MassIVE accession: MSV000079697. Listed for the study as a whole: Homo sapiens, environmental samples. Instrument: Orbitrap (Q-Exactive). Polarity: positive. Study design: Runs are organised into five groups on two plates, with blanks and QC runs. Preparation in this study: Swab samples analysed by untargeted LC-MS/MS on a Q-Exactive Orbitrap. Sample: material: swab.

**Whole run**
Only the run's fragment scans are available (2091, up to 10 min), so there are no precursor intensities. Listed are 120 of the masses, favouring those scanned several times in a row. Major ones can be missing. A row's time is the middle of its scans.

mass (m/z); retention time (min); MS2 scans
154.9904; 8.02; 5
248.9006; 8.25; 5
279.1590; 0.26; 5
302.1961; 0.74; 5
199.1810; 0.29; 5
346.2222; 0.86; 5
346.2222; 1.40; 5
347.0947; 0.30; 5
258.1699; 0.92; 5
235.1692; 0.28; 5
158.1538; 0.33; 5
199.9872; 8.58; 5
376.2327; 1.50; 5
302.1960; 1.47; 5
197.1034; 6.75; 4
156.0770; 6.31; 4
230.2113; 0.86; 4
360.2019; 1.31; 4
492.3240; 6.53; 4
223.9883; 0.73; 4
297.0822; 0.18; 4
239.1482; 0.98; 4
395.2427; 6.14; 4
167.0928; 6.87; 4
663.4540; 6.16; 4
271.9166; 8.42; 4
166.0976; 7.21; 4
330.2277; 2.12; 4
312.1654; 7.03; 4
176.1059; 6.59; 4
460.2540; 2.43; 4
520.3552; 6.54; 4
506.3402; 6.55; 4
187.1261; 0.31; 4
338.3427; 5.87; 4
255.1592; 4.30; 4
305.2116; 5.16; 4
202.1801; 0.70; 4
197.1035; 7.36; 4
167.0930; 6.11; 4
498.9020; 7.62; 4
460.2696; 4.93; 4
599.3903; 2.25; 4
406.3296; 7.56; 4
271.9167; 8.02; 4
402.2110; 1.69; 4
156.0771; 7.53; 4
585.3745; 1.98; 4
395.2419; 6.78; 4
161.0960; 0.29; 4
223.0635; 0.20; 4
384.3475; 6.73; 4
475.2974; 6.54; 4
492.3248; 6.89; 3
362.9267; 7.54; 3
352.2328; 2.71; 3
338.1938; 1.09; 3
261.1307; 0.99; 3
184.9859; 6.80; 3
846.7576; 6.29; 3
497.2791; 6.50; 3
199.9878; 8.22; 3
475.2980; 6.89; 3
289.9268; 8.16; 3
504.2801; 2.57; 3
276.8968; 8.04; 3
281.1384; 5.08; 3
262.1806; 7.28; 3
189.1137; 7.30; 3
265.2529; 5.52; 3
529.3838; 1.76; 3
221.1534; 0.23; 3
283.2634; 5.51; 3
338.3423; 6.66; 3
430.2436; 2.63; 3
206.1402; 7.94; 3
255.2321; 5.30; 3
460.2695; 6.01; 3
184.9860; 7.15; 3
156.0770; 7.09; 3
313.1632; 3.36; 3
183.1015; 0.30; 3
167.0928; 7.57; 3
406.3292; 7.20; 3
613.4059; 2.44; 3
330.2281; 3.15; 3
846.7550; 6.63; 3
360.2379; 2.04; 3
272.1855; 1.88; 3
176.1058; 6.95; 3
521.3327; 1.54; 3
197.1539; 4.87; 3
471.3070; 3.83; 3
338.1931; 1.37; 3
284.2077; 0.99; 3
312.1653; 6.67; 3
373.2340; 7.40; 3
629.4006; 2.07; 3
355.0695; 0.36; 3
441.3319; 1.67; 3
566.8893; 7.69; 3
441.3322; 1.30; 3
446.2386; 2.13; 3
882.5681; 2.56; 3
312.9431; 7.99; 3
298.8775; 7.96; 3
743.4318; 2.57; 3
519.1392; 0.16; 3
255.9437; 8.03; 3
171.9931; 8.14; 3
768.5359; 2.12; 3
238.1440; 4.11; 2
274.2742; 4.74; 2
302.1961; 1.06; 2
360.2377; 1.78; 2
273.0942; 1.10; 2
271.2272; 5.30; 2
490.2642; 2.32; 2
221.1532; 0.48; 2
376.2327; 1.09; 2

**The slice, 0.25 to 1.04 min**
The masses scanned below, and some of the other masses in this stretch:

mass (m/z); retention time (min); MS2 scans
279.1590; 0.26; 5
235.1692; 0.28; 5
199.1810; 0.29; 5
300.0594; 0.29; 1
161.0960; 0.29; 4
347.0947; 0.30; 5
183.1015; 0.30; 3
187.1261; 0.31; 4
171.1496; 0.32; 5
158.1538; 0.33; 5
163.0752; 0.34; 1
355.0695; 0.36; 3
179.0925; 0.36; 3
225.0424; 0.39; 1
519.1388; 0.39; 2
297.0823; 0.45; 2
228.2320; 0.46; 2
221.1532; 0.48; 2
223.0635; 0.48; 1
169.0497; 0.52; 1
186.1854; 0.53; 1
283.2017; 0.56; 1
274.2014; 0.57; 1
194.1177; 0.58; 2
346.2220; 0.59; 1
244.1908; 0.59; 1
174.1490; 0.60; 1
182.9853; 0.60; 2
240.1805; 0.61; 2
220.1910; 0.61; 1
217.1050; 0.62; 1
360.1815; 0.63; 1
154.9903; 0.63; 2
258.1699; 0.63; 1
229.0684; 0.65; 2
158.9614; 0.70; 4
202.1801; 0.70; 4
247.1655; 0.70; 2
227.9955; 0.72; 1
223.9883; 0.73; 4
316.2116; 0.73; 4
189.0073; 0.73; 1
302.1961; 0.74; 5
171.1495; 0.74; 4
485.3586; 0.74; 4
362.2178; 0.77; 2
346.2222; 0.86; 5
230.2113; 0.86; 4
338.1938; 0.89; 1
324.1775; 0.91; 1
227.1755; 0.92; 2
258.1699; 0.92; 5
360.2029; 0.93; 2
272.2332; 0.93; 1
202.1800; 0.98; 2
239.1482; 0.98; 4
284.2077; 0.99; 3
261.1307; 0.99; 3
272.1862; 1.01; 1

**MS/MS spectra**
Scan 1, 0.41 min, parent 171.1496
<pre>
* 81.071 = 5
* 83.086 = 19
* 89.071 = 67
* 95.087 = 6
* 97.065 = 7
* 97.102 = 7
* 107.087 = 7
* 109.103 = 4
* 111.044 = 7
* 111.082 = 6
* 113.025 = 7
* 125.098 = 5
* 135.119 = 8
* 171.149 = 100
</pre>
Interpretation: C9H19N2O+; most likely C9H18N2O as [M+H]+. No structure assigned. Estimated probability 0.87.
Candidates for C9H18N2O [M+H]+, with the chance of each:
  3-Cyclohexyl-1,1-dimethylurea, CN(C)C(=O)NC1CCCCC1 0.24
  1-Cyclohexyl-3-ethylurea, CCNC(=O)NC1CCCCC1 0.05
  not listed 0.71
Peak formulas, by exact mass:
  m/z 83.086 C6H11+ loss of C3H8N2O
  m/z 89.071 C3H9N2O+ loss of C6H10
  m/z 97.065 C6H9O+ loss of C3H10N2
  m/z 97.102 C7H13+ loss of C2H6N2O
  m/z 171.149 C9H19N2O+ (precursor)

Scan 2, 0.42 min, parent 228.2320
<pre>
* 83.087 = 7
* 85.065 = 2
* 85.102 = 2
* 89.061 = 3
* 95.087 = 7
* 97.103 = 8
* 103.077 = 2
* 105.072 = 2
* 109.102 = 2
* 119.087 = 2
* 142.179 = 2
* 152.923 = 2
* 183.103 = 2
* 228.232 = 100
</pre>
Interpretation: Tentative composition C14H30NO+.

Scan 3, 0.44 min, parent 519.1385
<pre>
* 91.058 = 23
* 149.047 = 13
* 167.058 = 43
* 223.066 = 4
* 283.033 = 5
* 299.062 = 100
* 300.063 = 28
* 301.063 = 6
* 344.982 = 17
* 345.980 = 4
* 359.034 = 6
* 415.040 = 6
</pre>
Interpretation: Likely siloxane background ion. Estimated probability 0.95.

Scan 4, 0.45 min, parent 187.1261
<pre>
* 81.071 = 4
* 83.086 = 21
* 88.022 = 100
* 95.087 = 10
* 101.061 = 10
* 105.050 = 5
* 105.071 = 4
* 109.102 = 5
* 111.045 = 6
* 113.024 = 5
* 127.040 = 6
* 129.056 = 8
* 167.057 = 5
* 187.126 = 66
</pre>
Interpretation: Tentatively 3-cyclohexyl-1,1-dimethylthiourea, CN(C)C(=S)NC1CCCCC1 (C9H18N2S, [M+H]+). Estimated probability 0.61.
Candidates for C9H18N2S [M+H]+, with the chance of each:
  3-cyclohexyl-1,1-dimethylthiourea, CN(C)C(=S)NC1CCCCC1 0.61
  not listed 0.39
Peak formulas, by exact mass:
  m/z 81.071 C6H9+
  m/z 83.086 C6H11+
  m/z 88.022 C3H6NS+ loss of C6H13N
  m/z 109.102 C8H13+ loss of CH6N2S
  m/z 187.126 C9H19N2S+ (precursor)

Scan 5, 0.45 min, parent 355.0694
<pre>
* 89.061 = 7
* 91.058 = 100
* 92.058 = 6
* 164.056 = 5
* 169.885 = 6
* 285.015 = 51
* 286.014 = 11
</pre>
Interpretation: Likely siloxane background ion. Estimated probability 0.95.

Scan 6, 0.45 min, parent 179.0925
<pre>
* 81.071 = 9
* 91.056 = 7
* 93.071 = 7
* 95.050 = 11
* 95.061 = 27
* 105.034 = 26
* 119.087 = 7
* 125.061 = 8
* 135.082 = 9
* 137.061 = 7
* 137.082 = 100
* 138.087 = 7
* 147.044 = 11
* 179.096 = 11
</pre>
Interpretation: Tentative composition C8H11N4O+. This scan alone may not settle the call. Estimated probability 0.78.
Peak formulas, by exact mass:
  m/z 95.050 C6H7O+ loss of C2H4N4
  m/z 95.061 C5H7N2+ loss of C3H4N2O
  m/z 137.082 C6H9N4+ loss of C2H2O
  m/z 147.044 C7H5N3O+•

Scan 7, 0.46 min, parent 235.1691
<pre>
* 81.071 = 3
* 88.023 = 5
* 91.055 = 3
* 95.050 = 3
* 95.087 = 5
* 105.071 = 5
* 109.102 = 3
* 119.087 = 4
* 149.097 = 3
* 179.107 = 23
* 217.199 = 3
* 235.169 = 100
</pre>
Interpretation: [M+H]+ of C15H22O2, probably 3,5-Ditert-butyl-4-hydroxybenzaldehyde, CC(C)(C)c1cc(C=O)cc(C(C)(C)C)c1O. This scan alone may not settle the call. Estimated probability 0.80.
Candidates for C15H22O2 [M+H]+, with the chance of each:
  3,5-Ditert-butyl-4-hydroxybenzaldehyde, CC(C)(C)c1cc(C=O)cc(C(C)(C)C)c1O 0.80
  not listed 0.20
Peak formulas, by exact mass:
  m/z 81.071 C6H9+
  m/z 91.055 C7H7+ benzyl/tropylium
  m/z 95.050 C6H7O+
  m/z 95.087 C7H11+
  m/z 109.102 C8H13+
  m/z 149.097 C10H13O+ loss of C5H10O
  m/z 179.107 C11H15O2+ (*c1cc(C=O)cc(C(C)(C)C)c1O)
  m/z 235.169 C15H23O2+ (precursor)

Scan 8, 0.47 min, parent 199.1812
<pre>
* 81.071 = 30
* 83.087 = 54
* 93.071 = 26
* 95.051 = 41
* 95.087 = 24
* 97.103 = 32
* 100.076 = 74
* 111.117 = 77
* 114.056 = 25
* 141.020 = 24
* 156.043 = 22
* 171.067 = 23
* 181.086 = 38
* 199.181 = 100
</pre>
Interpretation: Tentative composition C11H23N2O+. This spectrum alone may not be enough to confirm it.

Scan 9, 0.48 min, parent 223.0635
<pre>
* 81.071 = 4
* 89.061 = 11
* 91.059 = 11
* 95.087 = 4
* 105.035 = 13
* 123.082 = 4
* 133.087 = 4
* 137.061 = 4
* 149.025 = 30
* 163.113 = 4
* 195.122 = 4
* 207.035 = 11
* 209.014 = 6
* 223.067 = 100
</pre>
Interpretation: Likely inorganic or metal-containing ion. This scan alone may not settle the call. Estimated probability 0.72.

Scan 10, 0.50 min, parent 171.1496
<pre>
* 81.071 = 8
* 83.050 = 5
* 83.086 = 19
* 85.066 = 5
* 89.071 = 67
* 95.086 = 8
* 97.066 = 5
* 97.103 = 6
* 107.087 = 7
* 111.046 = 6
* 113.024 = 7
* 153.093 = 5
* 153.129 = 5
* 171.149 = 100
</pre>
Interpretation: C9H19N2O+; most likely C9H18N2O as [M+H]+. No structure assigned. Estimated probability 0.87.
Candidates for C9H18N2O [M+H]+, with the chance of each:
  3-Cyclohexyl-1,1-dimethylurea, CN(C)C(=O)NC1CCCCC1 0.24
  1-Cyclohexyl-3-ethylurea, CCNC(=O)NC1CCCCC1 0.05
  not listed 0.71
Peak formulas, by exact mass:
  m/z 81.071 C6H9+ loss of C3H10N2O
  m/z 83.086 C6H11+ loss of C3H8N2O
  m/z 89.071 C3H9N2O+ loss of C6H10
  m/z 95.086 C7H11+ loss of C2H8N2O
  m/z 171.149 C9H19N2O+ (precursor)

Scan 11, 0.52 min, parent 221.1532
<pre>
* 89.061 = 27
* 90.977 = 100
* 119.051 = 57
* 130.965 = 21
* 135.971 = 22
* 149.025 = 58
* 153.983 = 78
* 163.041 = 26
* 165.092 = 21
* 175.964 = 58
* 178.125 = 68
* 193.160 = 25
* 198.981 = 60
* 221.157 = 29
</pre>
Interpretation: Tentative composition C14H21O2+. This scan alone may not settle the call. Some main peaks are unassigned, so the spectrum may be mixed.

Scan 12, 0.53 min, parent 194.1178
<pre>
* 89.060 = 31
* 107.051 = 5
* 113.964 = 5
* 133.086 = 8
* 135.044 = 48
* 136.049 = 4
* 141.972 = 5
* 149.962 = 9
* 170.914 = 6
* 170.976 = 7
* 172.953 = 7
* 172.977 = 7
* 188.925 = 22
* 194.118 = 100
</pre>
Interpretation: Ion formula C11H16NO2+; adduct and structure open. This scan alone may not settle the call. Estimated probability 0.97.
Peak formulas, by exact mass:
  m/z 135.044 C8H7O2+ loss of C3H9N
  m/z 194.118 C11H16NO2+ (precursor)

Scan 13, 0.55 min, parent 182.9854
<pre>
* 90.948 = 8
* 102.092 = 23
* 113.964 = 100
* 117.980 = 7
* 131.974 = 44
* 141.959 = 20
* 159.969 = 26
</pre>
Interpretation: Likely inorganic or metal-containing ion. Estimated probability 0.80.

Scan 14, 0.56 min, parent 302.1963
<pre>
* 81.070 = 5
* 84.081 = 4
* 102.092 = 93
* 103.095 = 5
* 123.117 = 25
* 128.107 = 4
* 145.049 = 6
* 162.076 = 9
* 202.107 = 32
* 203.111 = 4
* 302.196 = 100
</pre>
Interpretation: Tentatively CC1(C)CC(OC(=O)CCC(=O)O)CC(C)(C)N1CCO or a related isomer (C15H27NO5, [M+H]+). Estimated probability 0.51.
Peak formulas, by exact mass:
  m/z 81.070 C6H9+
  m/z 84.081 C5H10N+
  m/z 102.092 C5H12NO+
  m/z 128.107 C7H14NO+
  m/z 145.049 C6H9O4+
  m/z 162.076 C6H12NO4+
  m/z 202.107 C9H16NO4+
  m/z 302.196 C15H28NO5+ (precursor)

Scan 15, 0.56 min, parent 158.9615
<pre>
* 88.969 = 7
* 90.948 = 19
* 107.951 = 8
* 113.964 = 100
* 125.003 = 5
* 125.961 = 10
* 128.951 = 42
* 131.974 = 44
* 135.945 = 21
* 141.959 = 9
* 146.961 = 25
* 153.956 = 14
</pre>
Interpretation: Likely salt cluster ion. Estimated probability 0.80.

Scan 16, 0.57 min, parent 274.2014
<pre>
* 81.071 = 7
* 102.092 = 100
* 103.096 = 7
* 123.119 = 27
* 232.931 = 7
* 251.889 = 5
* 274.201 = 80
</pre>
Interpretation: Tentative composition C14H28NO4+. This scan alone may not settle the call. Estimated probability 0.73.
Peak formulas, by exact mass:
  m/z 102.092 C5H12NO+
  m/z 274.201 C14H28NO4+ (precursor)

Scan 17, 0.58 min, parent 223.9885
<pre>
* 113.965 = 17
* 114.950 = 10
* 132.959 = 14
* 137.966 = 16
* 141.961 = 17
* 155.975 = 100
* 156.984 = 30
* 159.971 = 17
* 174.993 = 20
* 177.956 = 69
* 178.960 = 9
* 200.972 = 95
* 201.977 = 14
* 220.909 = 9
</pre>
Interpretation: Likely inorganic or metal-containing ion. Estimated probability 0.80.

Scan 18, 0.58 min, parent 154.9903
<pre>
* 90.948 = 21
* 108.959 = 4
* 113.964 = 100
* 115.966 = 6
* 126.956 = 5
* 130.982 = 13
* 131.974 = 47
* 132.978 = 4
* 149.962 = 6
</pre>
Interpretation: Likely inorganic or metal-containing ion. Estimated probability 0.80.

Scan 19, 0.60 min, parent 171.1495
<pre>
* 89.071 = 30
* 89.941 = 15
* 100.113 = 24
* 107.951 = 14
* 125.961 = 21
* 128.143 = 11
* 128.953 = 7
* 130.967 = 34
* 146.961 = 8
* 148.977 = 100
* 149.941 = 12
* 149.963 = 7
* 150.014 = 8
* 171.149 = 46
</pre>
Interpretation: Ion formula C9H19N2O+; adduct and structure open. This scan alone may not settle the call. Some main peaks are unassigned, so the spectrum may be mixed.

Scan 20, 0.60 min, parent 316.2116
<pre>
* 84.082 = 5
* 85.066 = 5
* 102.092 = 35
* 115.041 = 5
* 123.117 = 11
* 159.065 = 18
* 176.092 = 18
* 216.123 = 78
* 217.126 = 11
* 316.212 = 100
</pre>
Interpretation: Tentatively COC(=O)CCC(=O)OCCN1C(C)(C)CC(O)CC1(C)C (C16H29NO5, [M+H]+). Estimated probability 0.64.
Candidates for C16H29NO5 [M+H]+, with the chance of each:
  COC(=O)CCC(=O)OCCN1C(C)(C)CC(O)CC1(C)C 0.64
  C=C(CC(=O)OC)OOCCN1C(C)(C)CC(O)CC1(C)C 0.06
  COC(=O)CCC(=O)OCCN1C(C)(C)CCC(O)C1(C)C 0.03
  not listed 0.27
Peak formulas, by exact mass:
  m/z 102.092 C5H12NO+
  m/z 159.065 C7H11O4+
  m/z 176.092 C7H14NO4+
  m/z 216.123 C10H18NO4+
  m/z 316.212 C16H30NO5+ (precursor)

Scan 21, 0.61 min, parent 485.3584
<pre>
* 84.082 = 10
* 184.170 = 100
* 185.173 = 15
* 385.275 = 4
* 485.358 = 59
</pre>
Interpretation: C26H49N2O6+; most likely C26H48N2O6 as [M+H]+. No structure assigned. This scan alone may not settle the call. Estimated probability 0.92.
Candidates for C26H48N2O6 [M+H]+, with the chance of each:
  CC1(C)CC(OC(=O)CCC(=O)OC2CC(C)(C)N(CCO)C(C)(C)C2)CC(C)(C)N1CCO 0.44
  CCON1C(C)(C)CC(OC(=O)CCC(=O)OC2CC(C)(C)N(OCC)C(C)(C)C2)CC1(C)C 0.05
  not listed 0.51
Peak formulas, by exact mass:
  m/z 184.170 C11H22NO+
  m/z 385.275 C25H37O3+
  m/z 485.358 C26H49N2O6+ (precursor)

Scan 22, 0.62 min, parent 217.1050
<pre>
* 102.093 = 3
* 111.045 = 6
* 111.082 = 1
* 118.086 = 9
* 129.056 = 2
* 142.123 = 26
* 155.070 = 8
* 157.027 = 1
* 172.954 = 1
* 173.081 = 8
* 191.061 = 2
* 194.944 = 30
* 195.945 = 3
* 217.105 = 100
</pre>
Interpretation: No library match. Formula: undetermined.

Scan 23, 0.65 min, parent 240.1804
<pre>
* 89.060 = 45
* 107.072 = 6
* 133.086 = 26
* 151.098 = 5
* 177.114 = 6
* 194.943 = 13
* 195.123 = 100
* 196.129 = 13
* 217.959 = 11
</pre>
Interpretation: [M+NH4]+ of C10H22O5, probably 3,6,9,12-Tetraoxatetradecan-1-ol, CCOCCOCCOCCOCCO. Estimated probability 0.72. Class: Organooxygen compounds. This scan alone may not settle the call.
Candidates for C10H22O5 [M+NH4]+, with the chance of each:
  3,6,9,12-Tetraoxatetradecan-1-ol, CCOCCOCCOCCOCCO 0.72
  not listed 0.28
Peak formulas, by exact mass:
  m/z 89.060 C4H9O2+
  m/z 195.123 C8H19O5+ loss of C2H7N

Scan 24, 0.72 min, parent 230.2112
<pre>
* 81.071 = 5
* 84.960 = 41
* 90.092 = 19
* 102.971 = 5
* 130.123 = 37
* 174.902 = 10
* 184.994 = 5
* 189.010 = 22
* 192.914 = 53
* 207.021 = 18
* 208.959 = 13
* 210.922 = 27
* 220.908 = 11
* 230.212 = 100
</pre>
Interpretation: C13H28NO2+; most likely C13H27NO2 as [M+H]+. No structure assigned. Some main peaks are unassigned, so the spectrum may be mixed.

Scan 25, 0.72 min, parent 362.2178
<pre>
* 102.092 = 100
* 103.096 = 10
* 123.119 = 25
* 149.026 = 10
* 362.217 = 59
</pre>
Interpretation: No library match. Formula candidates: C17H32NO7+ 0.38. By mass alone: 102.092 C5H12NO+.

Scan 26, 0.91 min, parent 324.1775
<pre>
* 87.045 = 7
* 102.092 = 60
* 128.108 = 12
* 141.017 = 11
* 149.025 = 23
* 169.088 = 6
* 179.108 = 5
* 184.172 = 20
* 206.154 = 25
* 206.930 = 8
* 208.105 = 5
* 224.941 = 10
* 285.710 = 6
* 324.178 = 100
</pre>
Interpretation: Tentative composition C15H27NNaO5+. Estimated probability 0.50.
Candidates for C15H27NO5 [M+Na]+, with the chance of each:
  CC1(C)CC(OC(=O)CCC(=O)O)CC(C)(C)N1CCO 0.51
  not listed 0.49
Peak formulas, by exact mass:
  m/z 102.092 C5H12NO+
  m/z 141.017 C4H6NaO4+
  m/z 179.108 C11H15O2+
  m/z 206.154 C13H20NO+
  m/z 324.178 C15H27NNaO5+ (precursor)

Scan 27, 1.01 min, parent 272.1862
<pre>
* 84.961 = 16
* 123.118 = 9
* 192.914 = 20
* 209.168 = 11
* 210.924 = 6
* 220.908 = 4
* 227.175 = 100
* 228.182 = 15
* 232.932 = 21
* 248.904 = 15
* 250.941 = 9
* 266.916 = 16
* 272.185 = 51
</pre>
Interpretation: Ion formula C14H26NO4+; adduct and structure open. This scan alone may not settle the call. Some main peaks are unassigned, so the spectrum may be mixed.

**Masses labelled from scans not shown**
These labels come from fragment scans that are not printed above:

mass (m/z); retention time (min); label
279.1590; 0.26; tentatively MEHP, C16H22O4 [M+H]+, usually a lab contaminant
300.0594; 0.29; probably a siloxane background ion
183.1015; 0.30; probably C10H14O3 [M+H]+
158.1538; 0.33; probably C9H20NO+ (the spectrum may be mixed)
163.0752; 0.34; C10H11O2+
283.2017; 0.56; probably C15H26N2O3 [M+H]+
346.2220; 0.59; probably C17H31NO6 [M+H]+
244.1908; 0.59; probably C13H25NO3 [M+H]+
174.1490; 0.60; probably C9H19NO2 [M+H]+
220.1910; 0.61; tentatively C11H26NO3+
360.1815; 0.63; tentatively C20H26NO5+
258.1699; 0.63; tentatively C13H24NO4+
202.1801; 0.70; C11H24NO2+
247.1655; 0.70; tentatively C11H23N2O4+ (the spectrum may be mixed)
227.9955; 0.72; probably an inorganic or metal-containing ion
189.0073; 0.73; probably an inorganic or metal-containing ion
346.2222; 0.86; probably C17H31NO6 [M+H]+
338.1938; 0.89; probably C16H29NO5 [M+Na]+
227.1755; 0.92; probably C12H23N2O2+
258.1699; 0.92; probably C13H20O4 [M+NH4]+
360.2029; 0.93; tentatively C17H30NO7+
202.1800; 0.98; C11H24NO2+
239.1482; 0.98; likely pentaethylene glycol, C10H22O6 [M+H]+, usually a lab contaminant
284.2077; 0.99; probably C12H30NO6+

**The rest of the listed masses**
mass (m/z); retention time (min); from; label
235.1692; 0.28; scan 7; likely 3,5-Ditert-butyl-4-hydroxybenzaldehyde, C15H22O2 [M+H]+, usually a lab contaminant
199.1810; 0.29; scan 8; tentatively C11H23N2O+
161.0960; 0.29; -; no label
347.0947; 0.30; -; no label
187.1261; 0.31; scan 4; tentatively 3-cyclohexyl-1,1-dimethylthiourea, C9H18N2S [M+H]+
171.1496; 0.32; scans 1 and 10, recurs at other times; probably C9H18N2O [M+H]+ (perhaps background, or a peak's tail)
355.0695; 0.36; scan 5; probably a siloxane background ion
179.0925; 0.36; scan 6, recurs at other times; tentatively C8H11N4O+ (perhaps background, or a peak's tail)
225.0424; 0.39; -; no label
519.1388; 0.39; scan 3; probably a siloxane background ion
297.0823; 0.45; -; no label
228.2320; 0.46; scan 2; tentatively C14H30NO+
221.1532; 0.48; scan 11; tentatively C14H21O2+ (the spectrum may be mixed)
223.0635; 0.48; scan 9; probably an inorganic or metal-containing ion
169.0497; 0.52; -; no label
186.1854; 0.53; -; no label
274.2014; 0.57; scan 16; tentatively C14H28NO4+
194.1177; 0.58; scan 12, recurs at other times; probably C11H16NO2+ (perhaps background, or a peak's tail)
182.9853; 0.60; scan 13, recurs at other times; probably an inorganic or metal-containing ion (perhaps background, or a peak's tail)
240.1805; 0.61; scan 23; likely 3,6,9,12-Tetraoxatetradecan-1-ol, C10H22O5 [M+NH4]+, usually a lab contaminant
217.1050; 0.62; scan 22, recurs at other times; no label (perhaps background, or a peak's tail)
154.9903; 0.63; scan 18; probably an inorganic or metal-containing ion
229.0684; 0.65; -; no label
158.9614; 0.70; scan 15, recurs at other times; probably a salt cluster ion (perhaps background, or a peak's tail)
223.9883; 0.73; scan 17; probably an inorganic or metal-containing ion
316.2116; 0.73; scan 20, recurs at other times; tentatively COC(=O)CCC(=O)OCCN1C(C)(C)CC(O)CC1(C)C, C16H29NO5 [M+H]+, usually a lab contaminant (perhaps background, or a peak's tail)
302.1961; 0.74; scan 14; tentatively CC1(C)CC(OC(=O)CCC(=O)O)CC(C)(C)N1CCO or an isomer, C15H27NO5 [M+H]+, usually a lab contaminant
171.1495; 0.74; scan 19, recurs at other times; probably C9H19N2O+ (the spectrum may be mixed) (perhaps background, or a peak's tail)
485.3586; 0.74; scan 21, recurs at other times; probably C26H48N2O6 [M+H]+ (perhaps background, or a peak's tail)
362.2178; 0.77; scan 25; no label
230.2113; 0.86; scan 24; probably C13H27NO2 [M+H]+ (the spectrum may be mixed)
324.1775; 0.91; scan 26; tentatively C15H27NNaO5+
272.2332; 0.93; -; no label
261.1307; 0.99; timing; probably [M+Na]+ of the molecule that gives 239.1482 (likely pentaethylene glycol), usually a lab contaminant
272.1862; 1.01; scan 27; probably C14H26NO4+ (the spectrum may be mixed)

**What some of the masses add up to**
- At 0.98 min, 2 masses probably come from one molecule, likely pentaethylene glycol (C10H22O6), usually a lab contaminant: 239.1482 [M+H]+ and 261.1307 [M+Na]+.